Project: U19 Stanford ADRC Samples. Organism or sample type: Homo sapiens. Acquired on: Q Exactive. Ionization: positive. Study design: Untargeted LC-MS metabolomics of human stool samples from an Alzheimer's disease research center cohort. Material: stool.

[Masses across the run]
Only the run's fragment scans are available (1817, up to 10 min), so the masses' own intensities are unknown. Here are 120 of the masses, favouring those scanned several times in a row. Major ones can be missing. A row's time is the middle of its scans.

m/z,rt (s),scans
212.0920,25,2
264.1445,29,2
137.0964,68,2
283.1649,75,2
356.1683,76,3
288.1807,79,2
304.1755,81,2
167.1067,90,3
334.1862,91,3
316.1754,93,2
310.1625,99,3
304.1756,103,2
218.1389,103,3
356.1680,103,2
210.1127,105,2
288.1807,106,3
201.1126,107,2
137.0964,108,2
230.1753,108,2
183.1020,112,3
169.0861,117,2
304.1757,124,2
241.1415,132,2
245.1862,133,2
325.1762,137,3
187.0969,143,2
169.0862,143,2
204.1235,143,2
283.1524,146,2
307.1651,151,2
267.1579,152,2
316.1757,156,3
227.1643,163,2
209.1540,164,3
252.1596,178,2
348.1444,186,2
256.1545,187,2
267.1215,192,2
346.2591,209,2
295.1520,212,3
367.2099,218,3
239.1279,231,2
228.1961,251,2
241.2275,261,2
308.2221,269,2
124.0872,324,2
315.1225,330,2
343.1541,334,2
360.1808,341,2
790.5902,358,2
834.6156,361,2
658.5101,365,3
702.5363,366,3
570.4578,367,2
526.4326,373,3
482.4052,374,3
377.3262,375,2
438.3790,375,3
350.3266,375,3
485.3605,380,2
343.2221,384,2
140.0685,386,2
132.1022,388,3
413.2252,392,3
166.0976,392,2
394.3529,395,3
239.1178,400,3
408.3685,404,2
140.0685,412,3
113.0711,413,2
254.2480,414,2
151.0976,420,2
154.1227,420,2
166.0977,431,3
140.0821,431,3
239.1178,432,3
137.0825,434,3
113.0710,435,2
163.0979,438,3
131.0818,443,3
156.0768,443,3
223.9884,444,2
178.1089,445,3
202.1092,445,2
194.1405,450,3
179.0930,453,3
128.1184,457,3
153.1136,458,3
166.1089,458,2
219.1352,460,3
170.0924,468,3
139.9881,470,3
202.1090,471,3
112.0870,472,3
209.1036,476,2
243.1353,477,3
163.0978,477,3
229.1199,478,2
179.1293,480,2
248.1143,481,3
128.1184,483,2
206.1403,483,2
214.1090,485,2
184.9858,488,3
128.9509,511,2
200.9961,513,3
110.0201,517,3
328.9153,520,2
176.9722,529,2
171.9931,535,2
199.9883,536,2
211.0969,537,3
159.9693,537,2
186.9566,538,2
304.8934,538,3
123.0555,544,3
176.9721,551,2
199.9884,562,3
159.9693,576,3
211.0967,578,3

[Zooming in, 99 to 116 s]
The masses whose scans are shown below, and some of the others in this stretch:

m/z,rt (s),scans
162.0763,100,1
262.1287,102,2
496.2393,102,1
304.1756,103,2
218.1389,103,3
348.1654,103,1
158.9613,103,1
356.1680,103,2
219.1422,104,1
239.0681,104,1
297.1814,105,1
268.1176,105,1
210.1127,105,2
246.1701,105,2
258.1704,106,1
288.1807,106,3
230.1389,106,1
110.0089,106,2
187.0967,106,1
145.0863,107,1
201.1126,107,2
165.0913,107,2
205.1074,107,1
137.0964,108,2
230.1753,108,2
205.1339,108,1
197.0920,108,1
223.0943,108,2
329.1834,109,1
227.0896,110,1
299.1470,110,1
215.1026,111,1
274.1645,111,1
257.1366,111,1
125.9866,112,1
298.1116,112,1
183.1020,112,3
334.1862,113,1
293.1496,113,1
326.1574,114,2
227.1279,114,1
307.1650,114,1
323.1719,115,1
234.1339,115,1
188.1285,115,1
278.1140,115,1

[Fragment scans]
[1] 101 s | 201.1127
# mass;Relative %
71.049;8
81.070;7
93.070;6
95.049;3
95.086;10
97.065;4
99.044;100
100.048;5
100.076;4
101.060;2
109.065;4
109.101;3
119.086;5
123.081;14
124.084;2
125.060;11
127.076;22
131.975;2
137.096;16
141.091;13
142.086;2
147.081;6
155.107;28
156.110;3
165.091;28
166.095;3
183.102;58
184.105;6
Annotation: Composition C10H17O4+; not identified further. Estimated probability 1.00.
Fragment ions: m/z 71.049 C4H7O+; m/z 81.070 C6H9+; m/z 93.070 C7H9+; m/z 95.086 C7H11+; m/z 97.065 C6H9O+; m/z 99.044 C5H7O2+; m/z 109.065 C7H9O+; m/z 119.086 C9H11+; m/z 123.081 C8H11O+; m/z 125.060 C7H9O2+; m/z 127.076 C7H11O2+; m/z 137.096 C9H13O+; m/z 141.091 C8H13O2+; m/z 147.081 C10H11O+; m/z 155.107 C9H15O2+; m/z 165.091 C10H13O2+; m/z 183.102 C10H15O3+

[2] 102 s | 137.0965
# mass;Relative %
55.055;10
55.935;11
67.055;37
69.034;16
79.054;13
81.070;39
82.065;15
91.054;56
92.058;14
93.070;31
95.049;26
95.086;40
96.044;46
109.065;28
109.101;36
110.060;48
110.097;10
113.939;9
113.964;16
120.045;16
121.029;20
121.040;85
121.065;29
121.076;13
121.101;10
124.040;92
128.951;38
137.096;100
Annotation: Best ion formula, uncertain: C9H13O+.

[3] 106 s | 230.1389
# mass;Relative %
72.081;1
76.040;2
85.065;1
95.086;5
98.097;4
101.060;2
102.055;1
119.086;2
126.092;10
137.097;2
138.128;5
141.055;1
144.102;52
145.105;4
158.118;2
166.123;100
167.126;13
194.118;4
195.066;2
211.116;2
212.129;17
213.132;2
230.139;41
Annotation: Likely formula C11H19NO4 ([M+H]+, ion C11H20NO4+). Estimated probability 0.94. Likely class: Carboxylic acids and derivatives.
Fragment ions: m/z 95.086 C7H11+; m/z 126.092 C7H12NO+; m/z 138.128 C9H16N+; m/z 144.102 C7H14NO2+; m/z 166.123 C10H16NO+; m/z 194.118 C11H16NO2+; m/z 212.129 C11H18NO3+; m/z 230.139 precursor
Structure candidates for C11H19NO4 [M+H]+, most likely first: O=C(O)CNCC1(CC(=O)O)CCCCC1 (in silico) 0.13; CCCCCCC(=CC(=O)O)NCC(=O)O (in silico) 0.03; other 0.84

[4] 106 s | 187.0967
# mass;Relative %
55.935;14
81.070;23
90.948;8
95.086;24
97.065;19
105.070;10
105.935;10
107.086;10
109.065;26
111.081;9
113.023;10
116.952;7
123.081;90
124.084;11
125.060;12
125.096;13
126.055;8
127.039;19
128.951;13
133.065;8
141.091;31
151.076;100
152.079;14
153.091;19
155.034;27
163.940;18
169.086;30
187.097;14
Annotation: Composition C9H15O4+; not identified further. Estimated probability 0.99.
Fragment ions: m/z 81.070 C6H9+; m/z 95.086 C7H11+; m/z 97.065 C6H9O+; m/z 105.070 C8H9+; m/z 107.086 C8H11+; m/z 109.065 C7H9O+; m/z 111.081 C7H11O+; m/z 113.023 C5H5O3+; m/z 123.081 C8H11O+; m/z 125.060 C7H9O2+; m/z 125.096 C8H13O+; m/z 127.039 C6H7O3+; m/z 133.065 C9H9O+; m/z 141.091 C8H13O2+; m/z 151.076 C9H11O2+; m/z 169.086 C9H13O3+; m/z 187.097 precursor

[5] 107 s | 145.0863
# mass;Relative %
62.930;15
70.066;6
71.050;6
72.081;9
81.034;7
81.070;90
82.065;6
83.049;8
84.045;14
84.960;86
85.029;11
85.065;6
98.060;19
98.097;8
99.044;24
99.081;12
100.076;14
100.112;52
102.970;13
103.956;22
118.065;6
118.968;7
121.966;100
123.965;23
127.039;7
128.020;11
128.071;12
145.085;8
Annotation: Likely formula C7H12O3 ([M+H]+, ion C7H13O3+). Much of the strong signal is not assigned to this ion.

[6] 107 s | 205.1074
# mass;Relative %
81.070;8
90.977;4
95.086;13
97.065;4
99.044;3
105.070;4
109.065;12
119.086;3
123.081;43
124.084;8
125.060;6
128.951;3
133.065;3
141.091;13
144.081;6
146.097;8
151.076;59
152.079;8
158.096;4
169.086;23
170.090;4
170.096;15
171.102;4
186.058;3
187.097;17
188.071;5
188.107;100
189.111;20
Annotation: Best ion formula, uncertain: C9H17O5+. Estimated probability 0.82.
Fragment ions: m/z 81.070 C6H9+; m/z 95.086 C7H11+; m/z 97.065 C6H9O+; m/z 109.065 C7H9O+; m/z 123.081 C8H11O+; m/z 125.060 C7H9O2+; m/z 141.091 C8H13O2+; m/z 151.076 C9H11O2+; m/z 169.086 C9H13O3+; m/z 187.097 C9H15O4+

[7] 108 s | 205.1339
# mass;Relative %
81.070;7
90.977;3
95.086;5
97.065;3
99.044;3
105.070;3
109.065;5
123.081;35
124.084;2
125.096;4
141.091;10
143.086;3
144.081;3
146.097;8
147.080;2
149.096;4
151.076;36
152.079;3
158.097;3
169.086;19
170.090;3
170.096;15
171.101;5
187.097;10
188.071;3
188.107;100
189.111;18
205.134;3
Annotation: Likely formula C12H16N2O ([M+H]+, ion C12H17N2O+). Estimated probability 0.80.
Fragment ions: m/z 81.070 C6H9+; m/z 95.086 C7H11+; m/z 109.065 C7H9O+; m/z 123.081 C8H11O+; m/z 146.097 C10H12N+; m/z 170.096 C12H12N+; m/z 188.107 C12H14NO+; m/z 205.134 precursor

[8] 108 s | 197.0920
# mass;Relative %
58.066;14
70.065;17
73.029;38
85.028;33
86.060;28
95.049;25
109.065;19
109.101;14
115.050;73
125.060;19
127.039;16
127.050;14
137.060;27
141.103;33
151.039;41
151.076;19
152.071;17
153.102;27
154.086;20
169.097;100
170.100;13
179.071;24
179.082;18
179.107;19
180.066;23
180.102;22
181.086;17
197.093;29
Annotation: Level 4: C9H13N2O3+.
Fragment ions: m/z 58.066 C3H8N+; m/z 70.065 C4H8N+; m/z 73.029 C3H5O2+; m/z 85.028 C4H5O2+; m/z 86.060 C4H8NO+; m/z 95.049 C6H7O+; m/z 109.065 C7H9O+; m/z 109.101 C8H13+; m/z 115.050 C4H7N2O2+; m/z 125.060 C7H9O2+; m/z 127.039 C6H7O3+; m/z 127.050 C5H7N2O2+; m/z 137.060 C8H9O2+; m/z 141.103 C7H13N2O+; m/z 151.039 C8H7O3+; m/z 152.071 C8H10NO2+; m/z 153.102 C8H13N2O+; m/z 154.086 C8H12NO2+; m/z 169.097 C8H13N2O2+; m/z 179.082 C9H11N2O2+; m/z 180.066 C9H10NO3+; m/z 197.093 precursor

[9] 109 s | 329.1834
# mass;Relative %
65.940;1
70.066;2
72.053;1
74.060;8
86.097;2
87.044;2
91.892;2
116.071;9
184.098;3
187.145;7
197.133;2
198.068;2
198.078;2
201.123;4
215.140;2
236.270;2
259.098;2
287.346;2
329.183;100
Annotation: Best ion formula, uncertain: C14H25N4O5+. A better scan would help confirm this. Estimated probability 0.63.
Fragment ions: m/z 70.066 C4H8N+; m/z 74.060 C3H8NO+; m/z 86.097 C5H12N+; m/z 87.044 C4H7O2+; m/z 116.071 C5H10NO2+; m/z 184.098 C9H14NO3+; m/z 187.145 C9H19N2O2+; m/z 201.123 C9H17N2O3+; m/z 215.140 C10H19N2O3+; m/z 329.183 precursor
Structure candidates for C14H24N4O5 [M+H]+, most likely first: CC(N)C(=O)NC(C)C(=O)NC(C)C(=O)N1CCCC1C(=O)O 0.19; Asn-Val-Pro, CC(C)C(NC(=O)C(N)CC(N)=O)C(=O)N1CCCC1C(=O)O 0.04; other 0.77

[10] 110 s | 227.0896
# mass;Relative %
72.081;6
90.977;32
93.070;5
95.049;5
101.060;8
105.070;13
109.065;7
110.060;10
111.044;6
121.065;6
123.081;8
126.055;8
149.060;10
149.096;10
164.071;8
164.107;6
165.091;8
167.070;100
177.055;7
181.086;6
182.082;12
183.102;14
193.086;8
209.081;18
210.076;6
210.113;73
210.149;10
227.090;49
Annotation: Composition C9H16NaO5+; not identified further. Another ion of the same compound would help confirm this.

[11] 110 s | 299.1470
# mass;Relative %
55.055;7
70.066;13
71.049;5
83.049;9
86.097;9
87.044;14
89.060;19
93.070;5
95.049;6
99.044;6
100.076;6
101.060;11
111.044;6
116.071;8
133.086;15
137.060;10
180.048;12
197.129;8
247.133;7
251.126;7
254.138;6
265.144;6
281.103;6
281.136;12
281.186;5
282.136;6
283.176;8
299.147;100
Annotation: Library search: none. Formula: undetermined. Losses from the precursor: H2O to 281.136. Low-mass fragments fit 133.086 C6H13O3+, 116.071 C5H10NO2+, 101.060 C5H9O2+, 100.076 C5H10NO+, 99.044 C5H7O2+, 95.049 C6H7O+, 93.070 C7H9+, 89.060 C4H9O2+, 87.044 C4H7O2+, 86.097 C5H12N+, 83.049 C5H7O+, 71.049 C4H7O+, 70.066 C4H8N+, 55.055 C4H7+.

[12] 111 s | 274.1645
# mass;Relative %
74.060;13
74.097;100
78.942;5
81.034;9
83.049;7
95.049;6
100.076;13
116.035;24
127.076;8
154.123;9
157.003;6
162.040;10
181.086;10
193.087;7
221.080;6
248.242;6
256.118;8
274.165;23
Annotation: Composition C13H24NO5+; not identified further. Estimated probability 0.94.
Fragment ions: m/z 74.060 C3H8NO+; m/z 74.097 C4H12N+; m/z 81.034 C5H5O+; m/z 83.049 C5H7O+; m/z 95.049 C6H7O+; m/z 100.076 C5H10NO+; m/z 116.035 C4H6NO3+; m/z 127.076 C7H11O2+; m/z 154.123 C9H16NO+; m/z 162.040 C5H8NO5+; m/z 181.086 C10H13O3+; m/z 193.087 C11H13O3+; m/z 274.165 precursor

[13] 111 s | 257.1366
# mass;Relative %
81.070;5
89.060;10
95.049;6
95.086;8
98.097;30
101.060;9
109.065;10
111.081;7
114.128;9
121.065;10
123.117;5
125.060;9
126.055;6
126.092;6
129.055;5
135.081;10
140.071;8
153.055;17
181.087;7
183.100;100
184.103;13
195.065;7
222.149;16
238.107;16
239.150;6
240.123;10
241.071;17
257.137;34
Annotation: Likely formula C11H22O5 ([M+Na]+, ion C11H22NaO5+). A better scan would help confirm this. Estimated probability 0.77.
Fragment ions: m/z 81.070 C6H9+; m/z 89.060 C4H9O2+; m/z 95.049 C6H7O+; m/z 95.086 C7H11+; m/z 101.060 C5H9O2+; m/z 109.065 C7H9O+; m/z 111.081 C7H11O+; m/z 121.065 C8H9O+; m/z 123.117 C9H15+; m/z 125.060 C7H9O2+; m/z 129.055 C6H9O3+; m/z 135.081 C9H11O+; m/z 183.100 C8H16NaO3+; m/z 257.137 precursor

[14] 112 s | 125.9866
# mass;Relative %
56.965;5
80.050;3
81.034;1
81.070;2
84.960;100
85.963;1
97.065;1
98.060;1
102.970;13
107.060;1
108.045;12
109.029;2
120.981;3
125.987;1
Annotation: Probably not a sample metabolite as such: calcium adduct ion, CaC3H4NO2+. Estimated probability 0.65.

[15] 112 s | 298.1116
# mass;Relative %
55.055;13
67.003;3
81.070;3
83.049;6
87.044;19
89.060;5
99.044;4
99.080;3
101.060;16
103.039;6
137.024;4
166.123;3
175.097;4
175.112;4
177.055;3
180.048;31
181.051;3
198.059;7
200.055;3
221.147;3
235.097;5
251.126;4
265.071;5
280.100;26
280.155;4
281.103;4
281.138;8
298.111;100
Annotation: Best ion formula, uncertain: C14H20NO4S+. Estimated probability 0.76.
Fragment ions: m/z 55.055 C4H7+; m/z 81.070 C6H9+; m/z 83.049 C5H7O+; m/z 87.044 C4H7O2+; m/z 99.044 C5H7O2+; m/z 99.080 C6H11O+; m/z 101.060 C5H9O2+; m/z 103.039 C4H7O3+; m/z 137.024 C7H5O3+; m/z 166.123 C10H16NO+; m/z 175.097 C8H15O4+; m/z 175.112 C12H15O+; m/z 177.055 C10H9O3+; m/z 180.048 C9H10NOS+; m/z 198.059 C9H12NO2S+; m/z 235.097 C13H15O4+; m/z 280.100 C14H18NO3S+; m/z 298.111 precursor

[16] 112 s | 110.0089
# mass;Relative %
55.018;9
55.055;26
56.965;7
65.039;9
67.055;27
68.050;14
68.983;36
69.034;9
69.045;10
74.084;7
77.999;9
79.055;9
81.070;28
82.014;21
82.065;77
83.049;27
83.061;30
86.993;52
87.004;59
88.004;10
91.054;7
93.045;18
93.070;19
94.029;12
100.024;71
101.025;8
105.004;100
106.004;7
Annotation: Probably not a sample metabolite as such: magnesium adduct ion, MgC3H4NO2+. Estimated probability 0.79.

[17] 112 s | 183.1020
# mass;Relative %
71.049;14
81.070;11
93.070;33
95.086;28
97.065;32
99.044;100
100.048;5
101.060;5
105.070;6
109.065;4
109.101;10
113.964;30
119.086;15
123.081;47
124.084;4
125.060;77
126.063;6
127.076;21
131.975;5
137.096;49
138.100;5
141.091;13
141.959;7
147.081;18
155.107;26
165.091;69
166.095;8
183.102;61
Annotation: Composition C10H15O3+; not identified further. Estimated probability 1.00.
Fragment ions: m/z 71.049 C4H7O+; m/z 81.070 C6H9+; m/z 93.070 C7H9+; m/z 95.086 C7H11+; m/z 97.065 C6H9O+; m/z 99.044 C5H7O2+; m/z 101.060 C5H9O2+; m/z 105.070 C8H9+; m/z 109.065 C7H9O+; m/z 109.101 C8H13+; m/z 119.086 C9H11+; m/z 123.081 C8H11O+; m/z 125.060 C7H9O2+; m/z 127.076 C7H11O2+; m/z 137.096 C9H13O+; m/z 141.091 C8H13O2+; m/z 147.081 C10H11O+; m/z 155.107 C9H15O2+; m/z 165.091 C10H13O2+; m/z 183.102 precursor

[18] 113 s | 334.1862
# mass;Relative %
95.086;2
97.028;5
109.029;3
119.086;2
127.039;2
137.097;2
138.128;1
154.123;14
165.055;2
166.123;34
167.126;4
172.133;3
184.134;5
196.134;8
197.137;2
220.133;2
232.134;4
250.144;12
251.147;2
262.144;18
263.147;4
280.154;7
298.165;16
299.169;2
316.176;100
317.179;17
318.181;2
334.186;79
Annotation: Likely formula C15H27NO7 ([M+H]+, ion C15H28NO7+). Estimated probability 0.92.
Fragment ions: m/z 97.028 C5H5O2+; m/z 154.123 C9H16NO+; m/z 166.123 C10H16NO+; m/z 184.134 C10H18NO2+; m/z 196.134 C11H18NO2+; m/z 232.134 C14H18NO2+; m/z 250.144 C14H20NO3+; m/z 262.144 C15H20NO3+; m/z 280.154 C15H22NO4+; m/z 298.165 C15H24NO5+; m/z 316.176 C15H26NO6+; m/z 334.186 precursor

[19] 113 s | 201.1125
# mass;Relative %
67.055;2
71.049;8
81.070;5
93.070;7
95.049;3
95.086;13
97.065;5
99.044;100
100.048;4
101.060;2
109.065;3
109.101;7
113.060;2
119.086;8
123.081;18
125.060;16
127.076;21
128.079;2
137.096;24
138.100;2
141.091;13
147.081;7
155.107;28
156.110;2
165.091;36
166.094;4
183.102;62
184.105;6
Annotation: Likely formula C10H16O4 ([M+H]+, ion C10H17O4+). Estimated probability 0.92.
Fragment ions: m/z 71.049 C4H7O+; m/z 81.070 C6H9+; m/z 93.070 C7H9+; m/z 95.086 C7H11+; m/z 97.065 C6H9O+; m/z 99.044 C5H7O2+; m/z 109.101 C8H13+; m/z 119.086 C9H11+; m/z 123.081 C8H11O+; m/z 125.060 C7H9O2+; m/z 127.076 C7H11O2+; m/z 137.096 C9H13O+; m/z 141.091 C8H13O2+; m/z 147.081 C10H11O+; m/z 155.107 C9H15O2+; m/z 165.091 C10H13O2+; m/z 183.102 C10H15O3+
Structure candidates for C10H16O4 [M+H]+, most likely first: 6,9-dioxo-decanoic acid, CC(=O)CCC(=O)CCCCC(=O)O 0.31; other 0.69

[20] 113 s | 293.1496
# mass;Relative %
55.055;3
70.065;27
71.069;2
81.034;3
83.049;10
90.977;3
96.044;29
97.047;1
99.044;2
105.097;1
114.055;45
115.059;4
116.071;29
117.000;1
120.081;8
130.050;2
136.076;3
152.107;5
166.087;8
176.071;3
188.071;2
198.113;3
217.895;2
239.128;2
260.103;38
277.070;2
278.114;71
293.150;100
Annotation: Likely formula C15H20N2O4 ([M+H]+, ion C15H21N2O4+). A better scan would help confirm this. Estimated probability 0.89.
Fragment ions: m/z 70.065 C4H8N+; m/z 83.049 C5H7O+; m/z 96.044 C5H6NO+; m/z 114.055 C5H8NO2+; m/z 116.071 C5H10NO2+; m/z 120.081 C8H10N+; m/z 136.076 C8H10NO+; m/z 152.107 C9H14NO+; m/z 166.087 C9H12NO2+; m/z 176.071 C10H10NO2+; m/z 293.150 precursor

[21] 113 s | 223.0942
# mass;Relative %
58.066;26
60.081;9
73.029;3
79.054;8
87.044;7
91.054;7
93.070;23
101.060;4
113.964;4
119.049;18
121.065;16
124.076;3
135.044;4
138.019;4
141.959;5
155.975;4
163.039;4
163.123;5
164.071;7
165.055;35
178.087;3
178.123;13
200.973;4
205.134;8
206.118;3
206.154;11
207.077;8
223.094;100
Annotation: Elutes with scan 19, and together they fit one molecule, C10H16O4, as [M+H]+ there and [M+Na]+ here. That would make the ion C10H16NaO4+.

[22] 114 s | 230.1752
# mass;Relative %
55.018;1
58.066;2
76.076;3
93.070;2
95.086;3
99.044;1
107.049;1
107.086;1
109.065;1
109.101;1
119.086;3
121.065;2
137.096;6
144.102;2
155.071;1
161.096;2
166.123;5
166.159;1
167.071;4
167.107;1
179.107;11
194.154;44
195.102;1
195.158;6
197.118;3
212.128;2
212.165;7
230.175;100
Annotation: Best ion formula, uncertain: C12H24NO3+. A better scan would help confirm this. Estimated probability 0.81.
Fragment ions: m/z 58.066 C3H8N+; m/z 76.076 C3H10NO+; m/z 93.070 C7H9+; m/z 95.086 C7H11+; m/z 119.086 C9H11+; m/z 137.096 C9H13O+; m/z 144.102 C7H14NO2+; m/z 166.123 C10H16NO+; m/z 194.154 C12H20NO+; m/z 212.165 C12H22NO2+; m/z 230.175 precursor

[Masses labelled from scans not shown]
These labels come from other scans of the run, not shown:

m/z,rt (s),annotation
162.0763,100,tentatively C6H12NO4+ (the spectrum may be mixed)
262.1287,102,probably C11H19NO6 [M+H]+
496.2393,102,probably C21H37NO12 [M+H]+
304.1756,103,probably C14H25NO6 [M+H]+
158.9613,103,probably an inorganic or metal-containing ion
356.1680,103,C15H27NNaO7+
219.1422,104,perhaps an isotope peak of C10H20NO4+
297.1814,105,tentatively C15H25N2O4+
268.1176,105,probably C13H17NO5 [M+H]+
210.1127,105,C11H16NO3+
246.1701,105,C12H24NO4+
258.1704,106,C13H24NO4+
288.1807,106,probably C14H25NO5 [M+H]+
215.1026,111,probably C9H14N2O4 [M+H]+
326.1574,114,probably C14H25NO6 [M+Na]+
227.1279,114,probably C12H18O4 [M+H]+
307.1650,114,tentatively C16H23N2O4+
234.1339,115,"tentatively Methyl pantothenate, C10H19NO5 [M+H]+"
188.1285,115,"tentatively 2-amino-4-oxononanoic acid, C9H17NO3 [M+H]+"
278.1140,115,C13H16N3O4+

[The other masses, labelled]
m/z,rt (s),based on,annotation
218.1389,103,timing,probably [M+NH4]+ of the molecule that gives 201.1126 (C10H16O4)
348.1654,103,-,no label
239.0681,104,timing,probably [M+K]+ of the molecule that gives 201.1126 (C10H16O4)
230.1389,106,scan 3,probably C11H19NO4 [M+H]+
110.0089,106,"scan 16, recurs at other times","probably a magnesium adduct ion (perhaps background, or a peak's tail)"
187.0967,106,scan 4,C9H15O4+
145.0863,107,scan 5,probably C7H12O3 [M+H]+ (the spectrum may be mixed)
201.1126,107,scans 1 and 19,probably C10H16O4 [M+H]+
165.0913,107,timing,probably [M+H-2H2O]+ of the molecule that gives 201.1126 (C10H16O4)
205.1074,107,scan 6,tentatively C9H17O5+
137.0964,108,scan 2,tentatively C9H13O+
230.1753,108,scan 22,tentatively C12H24NO3+
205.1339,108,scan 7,probably C12H16N2O [M+H]+
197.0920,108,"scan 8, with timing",probably [M+H-H2O]+ of the molecule that gives 215.1026 (C9H14N2O4)
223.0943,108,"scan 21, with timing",probably [M+Na]+ of the molecule that gives 201.1126 (C10H16O4)
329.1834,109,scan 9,tentatively C14H25N4O5+
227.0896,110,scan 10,probably C9H16NaO5+
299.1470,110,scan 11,no label
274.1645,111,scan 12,C13H24NO5+
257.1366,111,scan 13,probably C11H22O5 [M+Na]+
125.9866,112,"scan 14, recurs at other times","probably a calcium adduct ion (perhaps background, or a peak's tail)"
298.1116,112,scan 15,tentatively C14H20NO4S+
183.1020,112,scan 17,C10H15O3+
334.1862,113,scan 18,probably C15H27NO7 [M+H]+
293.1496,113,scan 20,probably C15H20N2O4 [M+H]+
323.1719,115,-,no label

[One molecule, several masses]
- At 107 s, 5 masses probably come from one molecule, C10H16O4: 201.1126 [M+H]+, 223.0943 [M+Na]+, 218.1389 [M+NH4]+, 239.0681 [M+K]+ and 165.0913 [M+H-2H2O]+.
- At 111 s, 2 masses probably come from one molecule, C9H14N2O4: 215.1026 [M+H]+ and 197.0920 [M+H-H2O]+.